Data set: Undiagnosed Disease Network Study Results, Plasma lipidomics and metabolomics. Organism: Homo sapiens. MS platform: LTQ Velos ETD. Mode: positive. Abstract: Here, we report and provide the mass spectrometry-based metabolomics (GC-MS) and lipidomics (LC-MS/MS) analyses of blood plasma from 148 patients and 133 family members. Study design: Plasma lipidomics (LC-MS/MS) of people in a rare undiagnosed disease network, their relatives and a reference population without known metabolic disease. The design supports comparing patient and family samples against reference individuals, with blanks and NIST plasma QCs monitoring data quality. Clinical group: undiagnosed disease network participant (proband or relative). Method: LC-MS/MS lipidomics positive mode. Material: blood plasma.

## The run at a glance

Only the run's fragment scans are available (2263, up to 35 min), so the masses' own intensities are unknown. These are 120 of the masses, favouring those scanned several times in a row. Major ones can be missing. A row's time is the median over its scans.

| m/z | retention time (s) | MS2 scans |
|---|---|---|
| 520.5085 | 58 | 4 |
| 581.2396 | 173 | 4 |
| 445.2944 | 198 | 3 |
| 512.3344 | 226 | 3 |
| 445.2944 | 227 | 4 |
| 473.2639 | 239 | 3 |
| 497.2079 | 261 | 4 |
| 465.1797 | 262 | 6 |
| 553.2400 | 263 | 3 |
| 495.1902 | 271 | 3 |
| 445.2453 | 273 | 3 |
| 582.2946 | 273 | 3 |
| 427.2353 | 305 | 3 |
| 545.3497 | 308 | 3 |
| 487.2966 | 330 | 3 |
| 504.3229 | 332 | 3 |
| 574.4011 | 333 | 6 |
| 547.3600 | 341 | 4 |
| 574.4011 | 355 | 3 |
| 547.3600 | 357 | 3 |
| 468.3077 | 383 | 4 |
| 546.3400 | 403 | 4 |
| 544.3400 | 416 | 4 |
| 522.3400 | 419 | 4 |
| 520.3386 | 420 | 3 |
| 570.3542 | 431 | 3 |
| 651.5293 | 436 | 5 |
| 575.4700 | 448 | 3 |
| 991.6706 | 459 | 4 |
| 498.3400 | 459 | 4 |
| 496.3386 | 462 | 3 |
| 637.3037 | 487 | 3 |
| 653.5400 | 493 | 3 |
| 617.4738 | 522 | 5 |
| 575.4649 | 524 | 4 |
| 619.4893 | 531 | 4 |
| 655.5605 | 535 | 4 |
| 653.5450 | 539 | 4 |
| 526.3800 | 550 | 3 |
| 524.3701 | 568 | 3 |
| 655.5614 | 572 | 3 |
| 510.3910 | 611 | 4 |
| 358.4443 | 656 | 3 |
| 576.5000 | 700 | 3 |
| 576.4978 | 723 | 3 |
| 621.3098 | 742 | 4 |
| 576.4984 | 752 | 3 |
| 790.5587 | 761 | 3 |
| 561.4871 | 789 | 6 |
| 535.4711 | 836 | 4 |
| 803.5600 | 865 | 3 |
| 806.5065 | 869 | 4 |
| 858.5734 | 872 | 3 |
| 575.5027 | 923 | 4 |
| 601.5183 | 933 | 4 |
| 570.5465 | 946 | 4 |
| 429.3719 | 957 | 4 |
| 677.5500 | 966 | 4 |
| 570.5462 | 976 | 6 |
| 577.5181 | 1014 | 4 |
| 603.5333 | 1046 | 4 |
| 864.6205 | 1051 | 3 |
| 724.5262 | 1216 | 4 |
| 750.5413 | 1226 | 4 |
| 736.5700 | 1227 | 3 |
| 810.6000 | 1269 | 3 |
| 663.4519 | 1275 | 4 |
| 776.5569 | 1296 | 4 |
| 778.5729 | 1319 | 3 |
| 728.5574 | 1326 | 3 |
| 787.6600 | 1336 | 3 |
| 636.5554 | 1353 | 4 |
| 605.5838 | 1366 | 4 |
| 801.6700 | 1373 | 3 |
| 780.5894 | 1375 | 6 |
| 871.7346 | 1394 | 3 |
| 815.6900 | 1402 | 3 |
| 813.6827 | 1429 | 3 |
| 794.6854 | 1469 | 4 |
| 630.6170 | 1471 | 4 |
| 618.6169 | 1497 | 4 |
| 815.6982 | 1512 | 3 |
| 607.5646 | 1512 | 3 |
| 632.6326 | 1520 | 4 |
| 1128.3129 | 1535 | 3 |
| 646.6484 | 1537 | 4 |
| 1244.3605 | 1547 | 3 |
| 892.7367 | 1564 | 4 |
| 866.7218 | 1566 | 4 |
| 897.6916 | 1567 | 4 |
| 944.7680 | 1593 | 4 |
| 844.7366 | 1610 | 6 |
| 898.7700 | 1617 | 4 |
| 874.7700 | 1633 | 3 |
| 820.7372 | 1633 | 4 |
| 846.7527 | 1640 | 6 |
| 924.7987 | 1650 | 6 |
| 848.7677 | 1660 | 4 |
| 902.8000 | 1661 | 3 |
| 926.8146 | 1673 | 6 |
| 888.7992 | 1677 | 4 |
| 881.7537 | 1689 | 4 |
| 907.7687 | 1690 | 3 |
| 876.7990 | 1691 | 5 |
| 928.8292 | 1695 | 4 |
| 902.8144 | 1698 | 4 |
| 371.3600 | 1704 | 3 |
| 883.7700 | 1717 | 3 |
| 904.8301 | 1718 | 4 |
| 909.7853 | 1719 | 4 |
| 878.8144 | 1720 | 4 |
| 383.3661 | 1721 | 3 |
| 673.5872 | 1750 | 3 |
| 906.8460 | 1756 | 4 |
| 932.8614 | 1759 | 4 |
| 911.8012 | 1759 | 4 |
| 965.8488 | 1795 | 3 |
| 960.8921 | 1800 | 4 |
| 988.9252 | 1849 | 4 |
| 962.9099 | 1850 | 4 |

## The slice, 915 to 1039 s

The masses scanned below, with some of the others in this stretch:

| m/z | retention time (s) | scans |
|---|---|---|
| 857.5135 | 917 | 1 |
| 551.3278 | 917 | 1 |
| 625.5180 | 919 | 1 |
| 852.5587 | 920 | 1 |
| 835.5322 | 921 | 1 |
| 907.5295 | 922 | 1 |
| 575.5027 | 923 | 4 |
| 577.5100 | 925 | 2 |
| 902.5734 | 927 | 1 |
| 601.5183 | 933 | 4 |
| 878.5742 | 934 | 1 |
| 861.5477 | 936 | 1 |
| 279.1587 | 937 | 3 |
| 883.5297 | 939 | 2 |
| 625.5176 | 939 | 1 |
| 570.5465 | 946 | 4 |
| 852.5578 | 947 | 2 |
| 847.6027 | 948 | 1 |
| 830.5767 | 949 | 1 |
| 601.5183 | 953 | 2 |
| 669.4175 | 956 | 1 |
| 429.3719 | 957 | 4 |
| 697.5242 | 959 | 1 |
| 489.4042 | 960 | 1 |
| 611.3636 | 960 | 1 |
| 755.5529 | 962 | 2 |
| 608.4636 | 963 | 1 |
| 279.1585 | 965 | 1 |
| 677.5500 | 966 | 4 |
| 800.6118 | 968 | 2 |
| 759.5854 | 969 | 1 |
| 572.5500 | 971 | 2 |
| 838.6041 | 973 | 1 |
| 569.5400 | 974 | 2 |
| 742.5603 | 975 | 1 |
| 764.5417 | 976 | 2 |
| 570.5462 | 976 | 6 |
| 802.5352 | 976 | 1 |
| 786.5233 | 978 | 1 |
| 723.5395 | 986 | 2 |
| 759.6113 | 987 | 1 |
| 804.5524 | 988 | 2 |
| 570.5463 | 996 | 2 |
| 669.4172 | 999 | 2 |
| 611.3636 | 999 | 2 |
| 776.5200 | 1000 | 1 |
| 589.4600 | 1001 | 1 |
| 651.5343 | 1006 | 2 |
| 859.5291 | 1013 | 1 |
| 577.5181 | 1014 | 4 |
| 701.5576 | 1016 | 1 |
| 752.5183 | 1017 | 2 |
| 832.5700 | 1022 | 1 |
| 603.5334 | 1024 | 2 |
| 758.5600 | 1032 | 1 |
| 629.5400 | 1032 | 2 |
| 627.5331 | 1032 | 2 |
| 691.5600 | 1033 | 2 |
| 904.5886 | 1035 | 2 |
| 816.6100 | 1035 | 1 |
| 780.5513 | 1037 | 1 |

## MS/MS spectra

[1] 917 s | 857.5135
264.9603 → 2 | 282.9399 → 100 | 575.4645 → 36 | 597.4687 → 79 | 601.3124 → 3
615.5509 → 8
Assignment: Ion formula probably C43H79NaO13P+.

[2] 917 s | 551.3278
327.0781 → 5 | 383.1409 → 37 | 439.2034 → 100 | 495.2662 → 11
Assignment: Losses from the precursor: C4H8 to 495.2662. Tentatively bis(2,4-ditert-butylphenyl) phenyl phosphate, CC(C)(C)c1ccc(OP(=O)(Oc2ccccc2)Oc2ccc(C(C)(C)C)cc2C(C)(C)C)c(C(C)(C)C)c1 (C34H47O4P, [M+H]+). Class: Organic phosphoric acids and derivatives.
Possible structures for C34H47O4P [M+H]+ (probability):
- bis(2,4-ditert-butylphenyl) phenyl phosphate, CC(C)(C)c1ccc(OP(=O)(Oc2ccccc2)Oc2ccc(C(C)(C)C)cc2C(C)(C)C)c(C(C)(C)C)c1: 0.55
- not listed: 0.45

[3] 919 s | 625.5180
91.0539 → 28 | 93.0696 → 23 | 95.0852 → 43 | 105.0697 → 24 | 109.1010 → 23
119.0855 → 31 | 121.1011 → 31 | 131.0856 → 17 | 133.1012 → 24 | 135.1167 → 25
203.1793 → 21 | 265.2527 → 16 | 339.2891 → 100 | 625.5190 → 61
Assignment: C41H69O4+; most likely C41H70O5 as [M+H-H2O]+. No structure assigned. Class: Glycerolipids.

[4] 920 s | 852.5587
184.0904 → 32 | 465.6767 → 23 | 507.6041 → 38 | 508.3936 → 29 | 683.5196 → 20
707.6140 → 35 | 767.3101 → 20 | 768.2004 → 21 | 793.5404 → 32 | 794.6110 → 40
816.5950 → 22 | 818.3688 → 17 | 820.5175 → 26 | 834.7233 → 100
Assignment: Ion formula probably C48H79NNaO10+. Another ion of the same compound would help confirm this. Some main peaks are unassigned, so the spectrum may be mixed.

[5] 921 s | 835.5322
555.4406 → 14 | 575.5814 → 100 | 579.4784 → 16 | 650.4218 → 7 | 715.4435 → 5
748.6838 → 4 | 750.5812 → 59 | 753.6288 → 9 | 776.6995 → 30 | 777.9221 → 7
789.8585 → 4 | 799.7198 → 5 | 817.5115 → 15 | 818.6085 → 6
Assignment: Ion formula probably C43H80O13P+. This scan alone may not settle the call.

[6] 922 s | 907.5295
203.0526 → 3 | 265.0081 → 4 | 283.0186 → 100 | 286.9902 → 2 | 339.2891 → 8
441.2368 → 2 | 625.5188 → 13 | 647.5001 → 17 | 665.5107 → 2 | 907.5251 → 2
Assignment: C47H81NaO13P+; most likely C47H81O13P as [M+Na]+. No structure assigned. Class: Glycerophospholipids.

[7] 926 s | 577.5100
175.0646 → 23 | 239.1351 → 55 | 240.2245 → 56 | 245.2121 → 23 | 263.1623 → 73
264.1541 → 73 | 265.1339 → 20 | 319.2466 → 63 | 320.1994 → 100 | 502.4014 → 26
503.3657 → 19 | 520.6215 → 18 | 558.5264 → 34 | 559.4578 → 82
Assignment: No formula scored well. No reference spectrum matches.

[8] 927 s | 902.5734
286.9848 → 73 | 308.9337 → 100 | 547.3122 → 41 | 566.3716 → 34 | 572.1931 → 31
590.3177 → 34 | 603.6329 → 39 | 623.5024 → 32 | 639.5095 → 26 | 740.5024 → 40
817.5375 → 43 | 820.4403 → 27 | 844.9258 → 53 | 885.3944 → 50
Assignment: Appears at about the same time as scan 6, and the two masses fit one molecule, C47H81O13P, as [M+Na]+ there and [M+NH4]+ here. The ion is then C47H85NO13P+.

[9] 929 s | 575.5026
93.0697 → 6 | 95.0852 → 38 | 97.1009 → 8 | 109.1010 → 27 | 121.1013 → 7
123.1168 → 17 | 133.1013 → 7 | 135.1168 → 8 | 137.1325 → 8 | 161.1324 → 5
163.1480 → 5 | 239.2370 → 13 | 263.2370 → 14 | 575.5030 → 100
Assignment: C37H67O4+; most likely C37H68O5 as [M+H-H2O]+. No structure assigned. Class: Glycerolipids.

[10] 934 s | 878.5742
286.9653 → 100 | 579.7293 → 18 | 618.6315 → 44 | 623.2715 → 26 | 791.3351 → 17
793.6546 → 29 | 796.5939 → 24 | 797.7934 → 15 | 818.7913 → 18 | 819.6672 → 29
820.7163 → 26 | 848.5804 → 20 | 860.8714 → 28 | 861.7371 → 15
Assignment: Ion formula probably C45H85NO13P+.

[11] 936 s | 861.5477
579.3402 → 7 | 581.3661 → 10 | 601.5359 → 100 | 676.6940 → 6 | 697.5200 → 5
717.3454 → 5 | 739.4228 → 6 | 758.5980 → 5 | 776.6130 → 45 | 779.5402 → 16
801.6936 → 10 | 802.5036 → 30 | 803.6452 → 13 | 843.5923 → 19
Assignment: Probably PI 36:3, C45H81O13P, as [M+H]+. This scan alone may not settle the call.

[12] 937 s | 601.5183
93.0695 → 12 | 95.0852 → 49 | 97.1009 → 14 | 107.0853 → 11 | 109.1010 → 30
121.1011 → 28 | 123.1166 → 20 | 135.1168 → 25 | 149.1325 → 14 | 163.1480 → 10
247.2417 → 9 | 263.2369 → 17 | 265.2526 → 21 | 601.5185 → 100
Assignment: C39H69O4+; most likely C39H70O5 as [M+H-H2O]+. No structure assigned.

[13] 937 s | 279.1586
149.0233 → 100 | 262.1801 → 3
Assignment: C16H23O4+; most likely C16H22O4 as [M+H]+. No structure assigned. Class: Benzene and substituted derivatives.
Possible structures for C16H22O4 [M+H]+ (probability):
- Dibutyl phthalate, CCCCOC(=O)c1ccccc1C(=O)OCCCC: 0.29
- Diisobutyl phthalate, CC(C)COC(=O)c1ccccc1C(=O)OCC(C)C: 0.09
- MEHP, CCCCC(CC)COC(=O)c1ccccc1C(=O)O: 0.07
- Octyl hydrogen phthalate, CCCCCCCCOC(=O)c1ccccc1C(=O)O: 0.07
- not listed: 0.48

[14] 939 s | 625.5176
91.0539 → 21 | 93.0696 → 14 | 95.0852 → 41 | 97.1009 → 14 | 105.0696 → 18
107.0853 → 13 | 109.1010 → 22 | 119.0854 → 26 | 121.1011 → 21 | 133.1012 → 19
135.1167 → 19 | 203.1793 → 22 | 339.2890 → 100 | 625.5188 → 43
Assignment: C41H69O4+; most likely C41H70O5 as [M+H-H2O]+. No structure assigned. Class: Glycerolipids.

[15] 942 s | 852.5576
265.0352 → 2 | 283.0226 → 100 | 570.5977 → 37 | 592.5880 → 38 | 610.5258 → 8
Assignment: Ion formula probably C43H83NO13P+. Another ion of the same compound would help confirm this.

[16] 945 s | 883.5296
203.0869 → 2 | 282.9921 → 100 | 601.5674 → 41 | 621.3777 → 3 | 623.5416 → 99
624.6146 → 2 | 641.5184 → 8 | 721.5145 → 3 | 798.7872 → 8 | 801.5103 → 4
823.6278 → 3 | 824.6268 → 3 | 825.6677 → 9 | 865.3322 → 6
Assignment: Comes out with scan 11, and together they fit one molecule, C45H81O13P, as [M+H]+ there and [M+Na]+ here. Without that clue: Ion formula probably C47H80O13P+. This scan alone may not settle the call.

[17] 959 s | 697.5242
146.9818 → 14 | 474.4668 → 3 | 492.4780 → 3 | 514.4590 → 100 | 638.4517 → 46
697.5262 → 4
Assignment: Lipid SM 32:1;O2 (C37H75N2O6P, [M+Na]+); chains and positions are not fixed.

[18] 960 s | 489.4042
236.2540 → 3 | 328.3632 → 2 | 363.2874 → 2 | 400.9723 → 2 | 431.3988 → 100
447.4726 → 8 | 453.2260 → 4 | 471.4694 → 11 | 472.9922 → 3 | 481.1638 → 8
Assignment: Ranked ion formulas (unconfirmed): C30H53N2O3+ 0.12. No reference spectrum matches.

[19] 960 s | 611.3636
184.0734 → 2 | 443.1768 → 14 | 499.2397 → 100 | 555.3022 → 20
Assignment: Losses from the precursor: C4H8 to 555.3022. Ion formula probably C40H52O3P+. Class: Benzene and substituted derivatives.
Possible structures for C40H51O3P [M+H]+ (probability):
- CC(C)(C)c1ccc(OP(Oc2ccc(-c3ccccc3)cc2)Oc2ccc(C(C)(C)C)cc2C(C)(C)C)c(C(C)(C)C)c1 (in silico): 0.10
- not listed: 0.90

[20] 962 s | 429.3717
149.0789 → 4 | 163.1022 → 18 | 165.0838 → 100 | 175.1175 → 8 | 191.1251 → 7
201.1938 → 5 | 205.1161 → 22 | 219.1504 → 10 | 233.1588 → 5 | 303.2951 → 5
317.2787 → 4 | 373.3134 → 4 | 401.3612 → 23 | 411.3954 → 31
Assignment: Composition C29H49O2+; not identified further. This scan alone may not settle the call. Some main peaks are unassigned, so the spectrum may be mixed.

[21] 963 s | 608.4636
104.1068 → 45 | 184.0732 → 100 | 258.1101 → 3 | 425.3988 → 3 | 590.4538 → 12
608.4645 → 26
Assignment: Lipid: LPC 24:0 (C32H66NO7P, [M+H]+).

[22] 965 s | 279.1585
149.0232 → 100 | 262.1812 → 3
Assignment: C16H23O4+; most likely C16H22O4 as [M+H]+. No structure assigned. Class: Benzene and substituted derivatives.
Possible structures for C16H22O4 [M+H]+ (probability):
- Dibutyl phthalate, CCCCOC(=O)c1ccccc1C(=O)OCCCC: 0.29
- Diisobutyl phthalate, CC(C)COC(=O)c1ccccc1C(=O)OCC(C)C: 0.09
- Octyl hydrogen phthalate, CCCCCCCCOC(=O)c1ccccc1C(=O)O: 0.06
- not listed: 0.56

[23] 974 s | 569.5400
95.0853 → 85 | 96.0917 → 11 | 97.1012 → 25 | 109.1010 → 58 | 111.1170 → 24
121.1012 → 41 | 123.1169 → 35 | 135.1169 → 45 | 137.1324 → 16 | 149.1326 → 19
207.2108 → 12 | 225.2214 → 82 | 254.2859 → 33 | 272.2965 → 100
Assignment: Fragments with one fitting formula: 135.1169 C10H15+, 123.1169 C9H15+, 121.1012 C9H13+, 109.1010 C8H13+, 95.0853 C7H11+. No formula scored well. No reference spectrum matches.

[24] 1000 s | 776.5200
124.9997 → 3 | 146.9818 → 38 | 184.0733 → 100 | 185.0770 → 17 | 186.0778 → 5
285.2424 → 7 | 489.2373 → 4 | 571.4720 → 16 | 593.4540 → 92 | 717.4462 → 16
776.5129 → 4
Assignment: Composition C42H76NNaO8P+; not identified further. Class: Glycerophospholipids.

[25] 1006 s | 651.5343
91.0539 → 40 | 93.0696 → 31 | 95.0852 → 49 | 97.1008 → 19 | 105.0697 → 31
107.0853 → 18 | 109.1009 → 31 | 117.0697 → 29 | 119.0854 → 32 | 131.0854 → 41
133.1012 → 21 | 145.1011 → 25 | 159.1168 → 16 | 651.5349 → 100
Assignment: C43H71O4+; most likely C43H72O5 as [M+H-H2O]+. No structure assigned. Class: Glycerolipids.

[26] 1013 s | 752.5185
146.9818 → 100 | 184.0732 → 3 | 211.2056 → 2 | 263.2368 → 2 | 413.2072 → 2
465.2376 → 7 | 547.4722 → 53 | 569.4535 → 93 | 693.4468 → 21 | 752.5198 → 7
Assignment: C40H76NNaO8P+; most likely C40H76NO8P as [M+Na]+. No structure assigned. Class: Glycerophospholipids.

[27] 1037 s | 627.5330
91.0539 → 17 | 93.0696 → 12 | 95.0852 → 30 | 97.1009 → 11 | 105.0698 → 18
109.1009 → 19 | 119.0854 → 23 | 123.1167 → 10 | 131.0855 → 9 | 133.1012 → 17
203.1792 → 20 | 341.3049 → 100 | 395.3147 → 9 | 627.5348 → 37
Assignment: Composition C41H71O4+; not identified further. Class: Glycerolipids.

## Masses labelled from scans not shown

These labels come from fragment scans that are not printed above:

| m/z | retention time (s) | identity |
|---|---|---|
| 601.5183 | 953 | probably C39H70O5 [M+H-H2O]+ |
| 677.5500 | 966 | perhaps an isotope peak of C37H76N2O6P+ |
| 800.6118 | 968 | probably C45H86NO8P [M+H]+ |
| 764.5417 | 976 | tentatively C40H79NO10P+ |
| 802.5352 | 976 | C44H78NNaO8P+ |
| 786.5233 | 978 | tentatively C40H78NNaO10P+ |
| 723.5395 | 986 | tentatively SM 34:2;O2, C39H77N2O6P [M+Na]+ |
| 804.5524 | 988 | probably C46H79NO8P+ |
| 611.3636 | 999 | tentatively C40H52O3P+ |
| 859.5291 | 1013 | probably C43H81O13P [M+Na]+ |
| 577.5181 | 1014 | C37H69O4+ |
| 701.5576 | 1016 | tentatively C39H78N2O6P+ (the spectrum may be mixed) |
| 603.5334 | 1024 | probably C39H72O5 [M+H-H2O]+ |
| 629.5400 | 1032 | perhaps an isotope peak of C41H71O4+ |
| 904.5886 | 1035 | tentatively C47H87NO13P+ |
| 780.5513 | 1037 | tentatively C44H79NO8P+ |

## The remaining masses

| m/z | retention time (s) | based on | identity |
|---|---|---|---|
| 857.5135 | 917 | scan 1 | tentatively C43H79NaO13P+ |
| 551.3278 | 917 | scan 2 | tentatively bis(2,4-ditert-butylphenyl) phenyl phosphate, C34H47O4P [M+H]+, usually a lab contaminant |
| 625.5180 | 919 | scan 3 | probably C41H70O5 [M+H-H2O]+ |
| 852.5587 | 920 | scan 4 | tentatively C48H79NNaO10+ (the spectrum may be mixed) |
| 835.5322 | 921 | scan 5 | tentatively C43H80O13P+ |
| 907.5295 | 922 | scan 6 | probably C47H81O13P [M+Na]+ |
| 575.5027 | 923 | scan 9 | probably C37H68O5 [M+H-H2O]+ |
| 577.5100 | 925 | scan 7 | unknown |
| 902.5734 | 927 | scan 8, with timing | probably [M+NH4]+ of the molecule that gives 907.5295 (C47H81O13P) |
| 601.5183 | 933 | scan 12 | probably C39H70O5 [M+H-H2O]+ |
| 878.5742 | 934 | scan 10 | tentatively C45H85NO13P+ |
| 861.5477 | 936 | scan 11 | likely PI 36:3, C45H81O13P [M+H]+ |
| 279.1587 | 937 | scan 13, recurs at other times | probably C16H22O4 [M+H]+ (perhaps background, or a peak's tail) |
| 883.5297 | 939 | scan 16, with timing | tentatively C47H80O13P+, though it may just be [M+Na]+ of the molecule that gives 861.5477 (likely PI 36:3) |
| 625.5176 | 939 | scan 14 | probably C41H70O5 [M+H-H2O]+ |
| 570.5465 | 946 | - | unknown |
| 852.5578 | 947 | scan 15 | tentatively C43H83NO13P+ |
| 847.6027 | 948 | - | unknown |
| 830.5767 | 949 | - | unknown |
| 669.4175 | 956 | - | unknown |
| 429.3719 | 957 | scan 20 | probably C29H49O2+ (the spectrum may be mixed) |
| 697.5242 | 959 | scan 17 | SM 32:1;O2, C37H75N2O6P [M+Na]+ |
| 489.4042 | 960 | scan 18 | unknown |
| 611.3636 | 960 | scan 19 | tentatively C40H52O3P+ |
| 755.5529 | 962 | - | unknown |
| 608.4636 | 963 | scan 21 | LPC 24:0, C32H66NO7P [M+H]+ |
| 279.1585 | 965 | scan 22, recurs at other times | probably C16H22O4 [M+H]+ (perhaps background, or a peak's tail) |
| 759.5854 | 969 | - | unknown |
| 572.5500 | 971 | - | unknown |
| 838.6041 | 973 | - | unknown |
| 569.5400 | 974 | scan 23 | unknown |
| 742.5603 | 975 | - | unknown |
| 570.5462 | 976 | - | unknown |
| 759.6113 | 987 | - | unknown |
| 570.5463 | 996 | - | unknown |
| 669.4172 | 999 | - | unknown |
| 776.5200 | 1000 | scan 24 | C42H76NNaO8P+ |
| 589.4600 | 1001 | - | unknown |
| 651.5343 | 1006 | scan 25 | probably C43H72O5 [M+H-H2O]+ |
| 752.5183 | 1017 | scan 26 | probably C40H76NO8P [M+Na]+ |
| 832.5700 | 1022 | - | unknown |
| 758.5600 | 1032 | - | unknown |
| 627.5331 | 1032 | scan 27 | C41H71O4+ |
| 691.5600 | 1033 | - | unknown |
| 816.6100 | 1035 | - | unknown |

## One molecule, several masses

- At 922 s, 2 masses probably come from one molecule, C47H81O13P: 907.5295 [M+Na]+ and 902.5734 [M+NH4]+.